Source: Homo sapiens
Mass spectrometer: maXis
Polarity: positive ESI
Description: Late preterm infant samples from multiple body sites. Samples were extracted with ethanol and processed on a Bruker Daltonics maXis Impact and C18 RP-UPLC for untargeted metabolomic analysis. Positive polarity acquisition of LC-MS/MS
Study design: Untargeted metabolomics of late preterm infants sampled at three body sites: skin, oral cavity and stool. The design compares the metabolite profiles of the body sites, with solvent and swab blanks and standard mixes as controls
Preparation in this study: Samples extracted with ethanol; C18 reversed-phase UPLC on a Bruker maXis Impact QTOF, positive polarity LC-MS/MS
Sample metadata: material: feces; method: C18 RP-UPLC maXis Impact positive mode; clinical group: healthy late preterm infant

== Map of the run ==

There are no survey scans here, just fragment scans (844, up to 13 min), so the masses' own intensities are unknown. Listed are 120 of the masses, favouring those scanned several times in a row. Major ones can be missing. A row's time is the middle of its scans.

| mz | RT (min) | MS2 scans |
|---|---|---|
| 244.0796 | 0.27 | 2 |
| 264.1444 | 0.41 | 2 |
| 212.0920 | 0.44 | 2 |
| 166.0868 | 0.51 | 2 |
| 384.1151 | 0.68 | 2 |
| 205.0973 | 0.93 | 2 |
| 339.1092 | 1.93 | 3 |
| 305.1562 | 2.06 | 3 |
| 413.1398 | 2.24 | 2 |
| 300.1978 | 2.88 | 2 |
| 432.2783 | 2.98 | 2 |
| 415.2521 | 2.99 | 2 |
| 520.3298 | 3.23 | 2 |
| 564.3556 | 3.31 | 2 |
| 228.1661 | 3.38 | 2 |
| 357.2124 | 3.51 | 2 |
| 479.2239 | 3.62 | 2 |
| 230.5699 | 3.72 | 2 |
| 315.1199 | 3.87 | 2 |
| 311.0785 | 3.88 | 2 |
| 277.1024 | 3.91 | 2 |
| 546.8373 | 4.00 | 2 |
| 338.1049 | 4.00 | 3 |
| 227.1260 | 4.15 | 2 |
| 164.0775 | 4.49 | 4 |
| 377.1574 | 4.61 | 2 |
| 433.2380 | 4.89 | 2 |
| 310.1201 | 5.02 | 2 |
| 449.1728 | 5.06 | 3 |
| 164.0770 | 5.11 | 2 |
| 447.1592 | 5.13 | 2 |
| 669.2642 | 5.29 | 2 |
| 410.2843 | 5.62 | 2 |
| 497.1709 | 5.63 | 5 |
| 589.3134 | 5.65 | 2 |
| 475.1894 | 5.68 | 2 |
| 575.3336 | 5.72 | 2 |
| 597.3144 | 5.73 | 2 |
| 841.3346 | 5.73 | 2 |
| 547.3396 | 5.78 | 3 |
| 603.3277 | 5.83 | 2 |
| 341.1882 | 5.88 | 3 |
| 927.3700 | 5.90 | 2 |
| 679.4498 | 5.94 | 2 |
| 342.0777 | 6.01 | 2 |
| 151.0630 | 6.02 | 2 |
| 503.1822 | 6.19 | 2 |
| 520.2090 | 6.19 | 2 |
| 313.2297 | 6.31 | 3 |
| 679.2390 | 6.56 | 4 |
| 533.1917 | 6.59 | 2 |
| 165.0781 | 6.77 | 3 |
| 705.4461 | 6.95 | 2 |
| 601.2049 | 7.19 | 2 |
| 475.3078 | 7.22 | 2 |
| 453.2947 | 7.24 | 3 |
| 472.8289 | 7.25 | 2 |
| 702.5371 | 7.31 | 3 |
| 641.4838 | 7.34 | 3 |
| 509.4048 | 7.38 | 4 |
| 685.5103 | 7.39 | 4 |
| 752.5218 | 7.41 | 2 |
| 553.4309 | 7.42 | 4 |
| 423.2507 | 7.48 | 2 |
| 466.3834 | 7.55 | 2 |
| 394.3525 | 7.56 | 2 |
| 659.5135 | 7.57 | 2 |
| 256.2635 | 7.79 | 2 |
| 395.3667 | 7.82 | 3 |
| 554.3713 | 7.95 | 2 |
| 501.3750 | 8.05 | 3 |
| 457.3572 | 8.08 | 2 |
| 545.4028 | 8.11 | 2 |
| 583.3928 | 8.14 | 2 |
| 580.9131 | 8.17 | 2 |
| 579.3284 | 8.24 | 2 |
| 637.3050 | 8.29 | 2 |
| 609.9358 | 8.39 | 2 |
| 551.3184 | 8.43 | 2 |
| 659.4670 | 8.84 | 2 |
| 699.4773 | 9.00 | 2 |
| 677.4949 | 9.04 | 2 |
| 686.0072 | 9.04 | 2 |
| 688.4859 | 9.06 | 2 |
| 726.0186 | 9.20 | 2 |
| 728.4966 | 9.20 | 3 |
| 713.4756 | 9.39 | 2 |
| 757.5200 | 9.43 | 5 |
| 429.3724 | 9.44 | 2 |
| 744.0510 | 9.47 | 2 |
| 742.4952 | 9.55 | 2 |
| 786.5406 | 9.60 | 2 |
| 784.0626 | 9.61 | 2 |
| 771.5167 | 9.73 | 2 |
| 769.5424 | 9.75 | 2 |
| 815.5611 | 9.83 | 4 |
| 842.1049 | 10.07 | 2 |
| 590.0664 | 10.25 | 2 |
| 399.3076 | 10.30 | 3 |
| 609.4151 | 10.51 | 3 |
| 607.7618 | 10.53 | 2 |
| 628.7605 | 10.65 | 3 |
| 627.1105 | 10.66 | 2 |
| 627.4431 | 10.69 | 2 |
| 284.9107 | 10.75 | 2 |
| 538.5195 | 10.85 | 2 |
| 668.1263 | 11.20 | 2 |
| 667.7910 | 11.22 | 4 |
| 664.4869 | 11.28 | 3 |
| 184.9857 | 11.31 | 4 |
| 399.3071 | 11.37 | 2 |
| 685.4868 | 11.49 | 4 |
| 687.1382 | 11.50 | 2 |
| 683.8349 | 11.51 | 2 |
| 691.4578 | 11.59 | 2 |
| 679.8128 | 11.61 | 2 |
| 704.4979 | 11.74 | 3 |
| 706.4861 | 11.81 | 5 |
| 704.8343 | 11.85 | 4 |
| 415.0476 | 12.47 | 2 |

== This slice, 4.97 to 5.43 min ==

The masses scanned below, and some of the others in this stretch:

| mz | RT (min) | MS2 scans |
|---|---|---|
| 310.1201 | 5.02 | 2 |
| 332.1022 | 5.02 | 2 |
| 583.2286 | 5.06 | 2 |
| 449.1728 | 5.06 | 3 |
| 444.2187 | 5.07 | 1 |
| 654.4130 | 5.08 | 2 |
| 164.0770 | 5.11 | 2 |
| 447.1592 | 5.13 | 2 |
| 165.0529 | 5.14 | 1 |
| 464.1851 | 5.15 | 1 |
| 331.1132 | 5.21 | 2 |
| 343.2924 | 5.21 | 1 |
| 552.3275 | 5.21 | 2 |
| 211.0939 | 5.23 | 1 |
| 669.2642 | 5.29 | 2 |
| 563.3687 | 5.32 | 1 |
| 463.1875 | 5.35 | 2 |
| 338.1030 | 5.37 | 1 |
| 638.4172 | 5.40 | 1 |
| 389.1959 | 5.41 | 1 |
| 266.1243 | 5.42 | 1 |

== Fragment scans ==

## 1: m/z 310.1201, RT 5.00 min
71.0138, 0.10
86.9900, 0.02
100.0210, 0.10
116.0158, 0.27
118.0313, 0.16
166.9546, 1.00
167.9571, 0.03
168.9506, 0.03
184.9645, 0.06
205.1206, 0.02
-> Best ion formula, uncertain: C12H25NO4PS+. (p = 0.67).
Fragment ions: m/z 100.0210 C4H6NS+; m/z 116.0158 C4H6NOS+; m/z 118.0313 C4H8NOS+
Candidates for C12H24NO4PS [M+H]+, with the chance of each: CCCCOP(=O)(OCCCC)SC=CC(=O)NC (in silico) 13%; none of these 87%

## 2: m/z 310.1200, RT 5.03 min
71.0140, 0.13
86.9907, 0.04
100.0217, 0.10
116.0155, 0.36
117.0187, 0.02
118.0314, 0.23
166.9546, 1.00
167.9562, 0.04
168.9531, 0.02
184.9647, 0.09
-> Best ion formula, uncertain: C12H25NO4PS+. (p = 0.67).
Fragment ions: m/z 100.0217 C4H6NS+; m/z 116.0155 C4H6NOS+; m/z 118.0314 C4H8NOS+
Candidates for C12H24NO4PS [M+H]+, with the chance of each: CCCCOP(=O)(OCCCC)SC=CC(=O)NC (in silico) 13%; none of these 87%

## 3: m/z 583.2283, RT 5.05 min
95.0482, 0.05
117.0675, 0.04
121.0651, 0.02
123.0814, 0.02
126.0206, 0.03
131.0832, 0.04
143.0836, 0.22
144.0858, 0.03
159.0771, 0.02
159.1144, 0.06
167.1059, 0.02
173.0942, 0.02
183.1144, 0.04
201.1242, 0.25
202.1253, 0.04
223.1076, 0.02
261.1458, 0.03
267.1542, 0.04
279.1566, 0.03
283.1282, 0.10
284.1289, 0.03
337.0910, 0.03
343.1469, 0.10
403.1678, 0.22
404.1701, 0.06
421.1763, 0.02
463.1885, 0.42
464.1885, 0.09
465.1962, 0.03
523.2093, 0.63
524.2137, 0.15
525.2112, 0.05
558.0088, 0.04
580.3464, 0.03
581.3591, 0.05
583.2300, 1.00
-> Likely formula C26H40O13 ([M+Na]+, ion C26H40NaO13+). (p = 0.71).
Fragment ions: m/z 201.1242 C12H18NaO+; m/z 267.1542 C13H24NaO4+; m/z 283.1282 C16H20NaO3+; m/z 463.1885 C22H32NaO9+; m/z 523.2093 C24H36NaO11+ loss of C2H4O2; m/z 583.2300 C26H40NaO13+ precursor

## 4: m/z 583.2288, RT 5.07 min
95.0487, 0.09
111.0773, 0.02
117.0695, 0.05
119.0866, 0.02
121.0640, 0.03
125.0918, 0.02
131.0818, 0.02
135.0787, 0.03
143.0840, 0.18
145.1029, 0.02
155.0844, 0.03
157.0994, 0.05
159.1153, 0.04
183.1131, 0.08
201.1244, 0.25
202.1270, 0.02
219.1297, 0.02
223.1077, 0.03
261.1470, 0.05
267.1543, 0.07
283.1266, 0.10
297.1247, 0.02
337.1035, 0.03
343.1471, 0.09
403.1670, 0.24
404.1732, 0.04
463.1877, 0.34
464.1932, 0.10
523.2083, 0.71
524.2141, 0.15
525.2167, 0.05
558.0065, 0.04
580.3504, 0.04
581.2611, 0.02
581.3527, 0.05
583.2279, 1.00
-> Neutral losses: C2H4O2 to 523.2083, C6H12O6 to 403.1670. No confident formula. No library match.

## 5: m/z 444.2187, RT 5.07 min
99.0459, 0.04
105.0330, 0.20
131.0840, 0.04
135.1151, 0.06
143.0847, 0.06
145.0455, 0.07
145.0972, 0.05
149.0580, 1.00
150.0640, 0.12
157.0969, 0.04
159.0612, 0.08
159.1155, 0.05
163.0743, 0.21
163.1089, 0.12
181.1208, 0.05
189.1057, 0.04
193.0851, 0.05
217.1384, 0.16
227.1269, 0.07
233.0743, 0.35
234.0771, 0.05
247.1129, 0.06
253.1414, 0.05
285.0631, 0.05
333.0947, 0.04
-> Likely formula C21H30O9 ([M+NH4]+, ion C21H34NO9+). This scan alone may not settle the call. (p = 0.73).
Fragment ions: m/z 105.0330 C7H5O+; m/z 131.0840 C10H11+; m/z 135.1151 C10H15+; m/z 143.0847 C11H11+; m/z 149.0580 C9H9O2+; m/z 159.1155 C12H15+; m/z 163.0743 C10H11O2+; m/z 181.1208 C11H17O2+; m/z 193.0851 C11H13O3+; m/z 227.1269 C12H19O4+; m/z 253.1414 C14H21O4+; m/z 285.0631 C12H13O8+

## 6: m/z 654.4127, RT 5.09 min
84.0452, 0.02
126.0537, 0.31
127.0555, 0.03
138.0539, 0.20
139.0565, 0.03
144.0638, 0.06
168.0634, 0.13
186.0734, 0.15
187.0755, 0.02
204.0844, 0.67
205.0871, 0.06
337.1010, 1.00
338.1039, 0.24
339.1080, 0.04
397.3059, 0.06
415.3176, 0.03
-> Likely formula C35H59NO10 ([M+H]+, ion C35H60NO10+).

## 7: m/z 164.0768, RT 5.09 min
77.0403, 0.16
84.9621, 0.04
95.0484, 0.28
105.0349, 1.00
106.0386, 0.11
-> Composition C10H11O2+; not identified further. The selected precursor is its M+1 isotope peak. (p = 0.95)

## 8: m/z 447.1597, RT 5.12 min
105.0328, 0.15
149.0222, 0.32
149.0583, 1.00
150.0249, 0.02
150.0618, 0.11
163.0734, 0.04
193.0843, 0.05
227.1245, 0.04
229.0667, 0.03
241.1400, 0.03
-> Best ion formula, uncertain: C23H27O9+. (p = 0.90).
Fragment ions: m/z 105.0328 C7H5O+; m/z 149.0222 C8H5O3+; m/z 149.0583 C9H9O2+; m/z 193.0843 C11H13O3+
Candidates for C23H26O9 [M+H]+, with the chance of each: O=C(OCCOCCOCCOCCOC(=O)c1ccccc1C(=O)O)c1ccccc1 (in silico) 13%; O=C(OCCOCCOC(=O)c1ccccc1C(=O)OCCOCCO)c1ccccc1 (in silico) 6%; none of these 81%

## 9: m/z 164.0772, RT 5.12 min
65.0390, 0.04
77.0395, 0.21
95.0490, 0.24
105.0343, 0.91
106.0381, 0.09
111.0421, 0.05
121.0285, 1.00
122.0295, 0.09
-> Best ion formula, uncertain: C10H11O2+. The selected precursor is its M+1 isotope peak. (p = 0.89)

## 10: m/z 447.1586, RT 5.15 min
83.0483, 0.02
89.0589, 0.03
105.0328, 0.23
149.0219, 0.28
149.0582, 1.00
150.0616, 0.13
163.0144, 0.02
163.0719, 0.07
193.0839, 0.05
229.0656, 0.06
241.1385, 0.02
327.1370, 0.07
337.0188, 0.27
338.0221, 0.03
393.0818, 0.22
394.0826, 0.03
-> Best ion formula, uncertain: C23H27O9+. This ion alone may not settle the call. (p = 0.89).
Fragment ions: m/z 105.0328 C7H5O+; m/z 149.0219 C8H5O3+; m/z 149.0582 C9H9O2+; m/z 193.0839 C11H13O3+; m/z 229.0656 C17H9O+

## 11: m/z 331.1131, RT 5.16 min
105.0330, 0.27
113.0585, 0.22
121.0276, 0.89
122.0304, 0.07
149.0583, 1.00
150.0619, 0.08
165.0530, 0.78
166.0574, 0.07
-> Likely formula C18H18O6 ([M+H]+, ion C18H19O6+). (p = 0.77).
Fragment ions: m/z 105.0330 C7H5O+; m/z 113.0585 C6H9O2+; m/z 121.0276 C7H5O2+; m/z 149.0583 C9H9O2+; m/z 165.0530 C9H9O3+
Candidates for C18H18O6 [M+H]+, with the chance of each: O=C(OCCOCCOC(=O)c1ccc(O)cc1)c1ccccc1 (in silico) 16%; O=C(OCCOCCOC(=O)c1ccccc1O)c1ccccc1 (in silico) 3%; none of these 81%

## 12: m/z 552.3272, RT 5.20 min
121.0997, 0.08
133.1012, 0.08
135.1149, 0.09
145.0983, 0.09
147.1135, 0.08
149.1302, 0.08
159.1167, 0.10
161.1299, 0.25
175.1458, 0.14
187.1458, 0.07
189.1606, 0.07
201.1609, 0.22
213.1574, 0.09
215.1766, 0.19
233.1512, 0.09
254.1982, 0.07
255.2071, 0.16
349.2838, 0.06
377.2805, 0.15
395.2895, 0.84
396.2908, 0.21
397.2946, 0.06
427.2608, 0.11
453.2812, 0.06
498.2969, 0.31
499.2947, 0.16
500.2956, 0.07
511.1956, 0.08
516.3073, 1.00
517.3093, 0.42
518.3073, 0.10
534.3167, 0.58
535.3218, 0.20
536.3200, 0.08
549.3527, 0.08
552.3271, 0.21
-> Best ion formula, uncertain: C30H50NO6S+. This scan alone may not settle the call.

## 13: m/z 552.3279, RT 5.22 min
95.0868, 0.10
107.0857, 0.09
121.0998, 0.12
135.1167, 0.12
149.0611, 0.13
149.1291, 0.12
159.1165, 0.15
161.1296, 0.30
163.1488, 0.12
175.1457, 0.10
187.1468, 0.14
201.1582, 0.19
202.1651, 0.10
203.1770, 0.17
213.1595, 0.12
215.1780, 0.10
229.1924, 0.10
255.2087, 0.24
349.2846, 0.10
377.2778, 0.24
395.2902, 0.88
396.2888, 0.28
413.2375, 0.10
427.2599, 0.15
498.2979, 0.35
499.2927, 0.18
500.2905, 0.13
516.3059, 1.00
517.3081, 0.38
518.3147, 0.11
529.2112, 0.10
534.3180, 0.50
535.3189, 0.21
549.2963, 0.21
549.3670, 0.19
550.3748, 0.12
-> Best ion formula, uncertain: C30H50NO6S+. This scan alone may not settle the call.

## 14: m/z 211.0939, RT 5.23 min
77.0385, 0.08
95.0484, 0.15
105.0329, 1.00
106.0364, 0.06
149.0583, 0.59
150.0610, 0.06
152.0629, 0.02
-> Likely 2-(2-Hydroxyethoxy)ethyl benzoate, O=C(OCCOCCO)c1ccccc1 (C11H14O4, [M+H]+). (p = 0.75).
Fragment ions: m/z 77.0385 C6H5+ phenyl; m/z 95.0484 C6H7O+; m/z 105.0329 C7H5O+ benzoyl; m/z 149.0583 C9H9O2+ loss of C2H6O2
Candidates for C11H14O4 [M+H]+, with the chance of each: 2-(2-Hydroxyethoxy)ethyl benzoate, O=C(OCCOCCO)c1ccccc1 75%; none of these 25%

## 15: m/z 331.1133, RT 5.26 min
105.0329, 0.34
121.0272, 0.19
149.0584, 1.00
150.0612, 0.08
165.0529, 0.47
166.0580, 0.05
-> Likely formula C18H18O6 ([M+H]+, ion C18H19O6+). (p = 0.76).
Fragment ions: m/z 105.0329 C7H5O+; m/z 121.0272 C7H5O2+; m/z 149.0584 C9H9O2+; m/z 165.0529 C9H9O3+
Candidates for C18H18O6 [M+H]+, with the chance of each: O=C(OCCOCCOC(=O)c1ccc(O)cc1)c1ccccc1 (in silico) 16%; O=C(OCCOCCOC(=O)c1ccccc1O)c1ccccc1 (in silico) 3%; none of these 81%

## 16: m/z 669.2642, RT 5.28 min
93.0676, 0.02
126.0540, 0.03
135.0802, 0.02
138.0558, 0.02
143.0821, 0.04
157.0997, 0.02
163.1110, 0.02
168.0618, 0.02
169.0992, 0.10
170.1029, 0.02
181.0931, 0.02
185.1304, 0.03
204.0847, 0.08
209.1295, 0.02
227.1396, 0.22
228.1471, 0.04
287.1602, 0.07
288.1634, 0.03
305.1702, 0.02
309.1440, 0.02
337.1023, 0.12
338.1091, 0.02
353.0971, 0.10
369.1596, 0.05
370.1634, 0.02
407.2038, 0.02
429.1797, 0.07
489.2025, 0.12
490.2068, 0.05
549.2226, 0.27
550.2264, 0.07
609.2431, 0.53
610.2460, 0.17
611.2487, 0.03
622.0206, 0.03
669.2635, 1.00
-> Neutral losses: C2H4O2 to 609.2431, C6H12O6 to 489.2025. No confident formula. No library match.

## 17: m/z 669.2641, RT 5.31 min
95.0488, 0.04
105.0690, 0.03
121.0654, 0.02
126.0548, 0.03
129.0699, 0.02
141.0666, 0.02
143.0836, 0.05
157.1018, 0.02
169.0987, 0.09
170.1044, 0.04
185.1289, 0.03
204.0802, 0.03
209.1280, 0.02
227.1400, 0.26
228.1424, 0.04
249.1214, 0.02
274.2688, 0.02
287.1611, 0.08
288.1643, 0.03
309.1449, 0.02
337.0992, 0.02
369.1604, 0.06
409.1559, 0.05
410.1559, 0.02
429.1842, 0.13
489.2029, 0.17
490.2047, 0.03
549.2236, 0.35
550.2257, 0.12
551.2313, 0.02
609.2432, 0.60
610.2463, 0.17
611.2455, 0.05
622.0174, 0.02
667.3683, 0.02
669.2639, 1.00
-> Neutral losses: C2H4O2 to 609.2432, C6H12O6 to 489.2029. No confident formula. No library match.

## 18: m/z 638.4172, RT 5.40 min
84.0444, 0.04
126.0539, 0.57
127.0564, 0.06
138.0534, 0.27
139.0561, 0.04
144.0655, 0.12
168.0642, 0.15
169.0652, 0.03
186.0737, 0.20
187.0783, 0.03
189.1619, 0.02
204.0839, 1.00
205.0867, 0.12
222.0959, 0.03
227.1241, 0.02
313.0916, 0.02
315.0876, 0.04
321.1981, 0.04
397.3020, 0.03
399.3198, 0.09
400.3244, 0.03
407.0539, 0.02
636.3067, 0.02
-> Likely formula C35H59NO9 ([M+H]+, ion C35H60NO9+).

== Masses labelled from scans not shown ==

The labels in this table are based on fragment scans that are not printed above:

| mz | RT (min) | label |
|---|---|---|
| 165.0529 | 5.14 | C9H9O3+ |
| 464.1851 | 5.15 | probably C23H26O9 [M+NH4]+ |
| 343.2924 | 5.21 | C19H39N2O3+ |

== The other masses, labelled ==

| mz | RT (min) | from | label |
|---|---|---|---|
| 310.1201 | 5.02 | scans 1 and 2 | tentatively C12H25NO4PS+ |
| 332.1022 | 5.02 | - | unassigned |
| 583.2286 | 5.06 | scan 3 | probably C26H40O13 [M+Na]+ |
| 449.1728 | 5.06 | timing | probably [M+Na]+ of the molecule that gives 444.2187 (C21H30O9) |
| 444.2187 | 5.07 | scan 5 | probably C21H30O9 [M+NH4]+ |
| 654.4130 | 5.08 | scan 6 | probably C35H59NO10 [M+H]+ |
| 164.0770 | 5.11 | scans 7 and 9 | perhaps an isotope peak of C10H11O2+ |
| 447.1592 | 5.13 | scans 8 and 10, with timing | probably [M+H]+ of the molecule that gives 464.1851 (C23H26O9) |
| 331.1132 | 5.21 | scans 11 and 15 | probably C18H18O6 [M+H]+ |
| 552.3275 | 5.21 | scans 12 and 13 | tentatively C30H50NO6S+ |
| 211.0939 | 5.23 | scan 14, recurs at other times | likely 2-(2-Hydroxyethoxy)ethyl benzoate, C11H14O4 [M+H]+, usually a lab contaminant (perhaps background, or a peak's tail) |
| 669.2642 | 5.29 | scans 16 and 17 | unassigned |
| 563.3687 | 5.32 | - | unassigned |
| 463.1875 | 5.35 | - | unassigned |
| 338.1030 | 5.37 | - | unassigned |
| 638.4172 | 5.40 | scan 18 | probably C35H59NO9 [M+H]+ |
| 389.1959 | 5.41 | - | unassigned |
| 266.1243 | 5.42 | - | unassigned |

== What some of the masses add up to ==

- At 5.07 min, 2 masses probably come from one molecule, C21H30O9: 444.2187 [M+NH4]+ and 449.1728 [M+Na]+.
- At 5.15 min, 2 masses probably come from one molecule, C23H26O9: 464.1851 [M+NH4]+ and 447.1592 [M+H]+.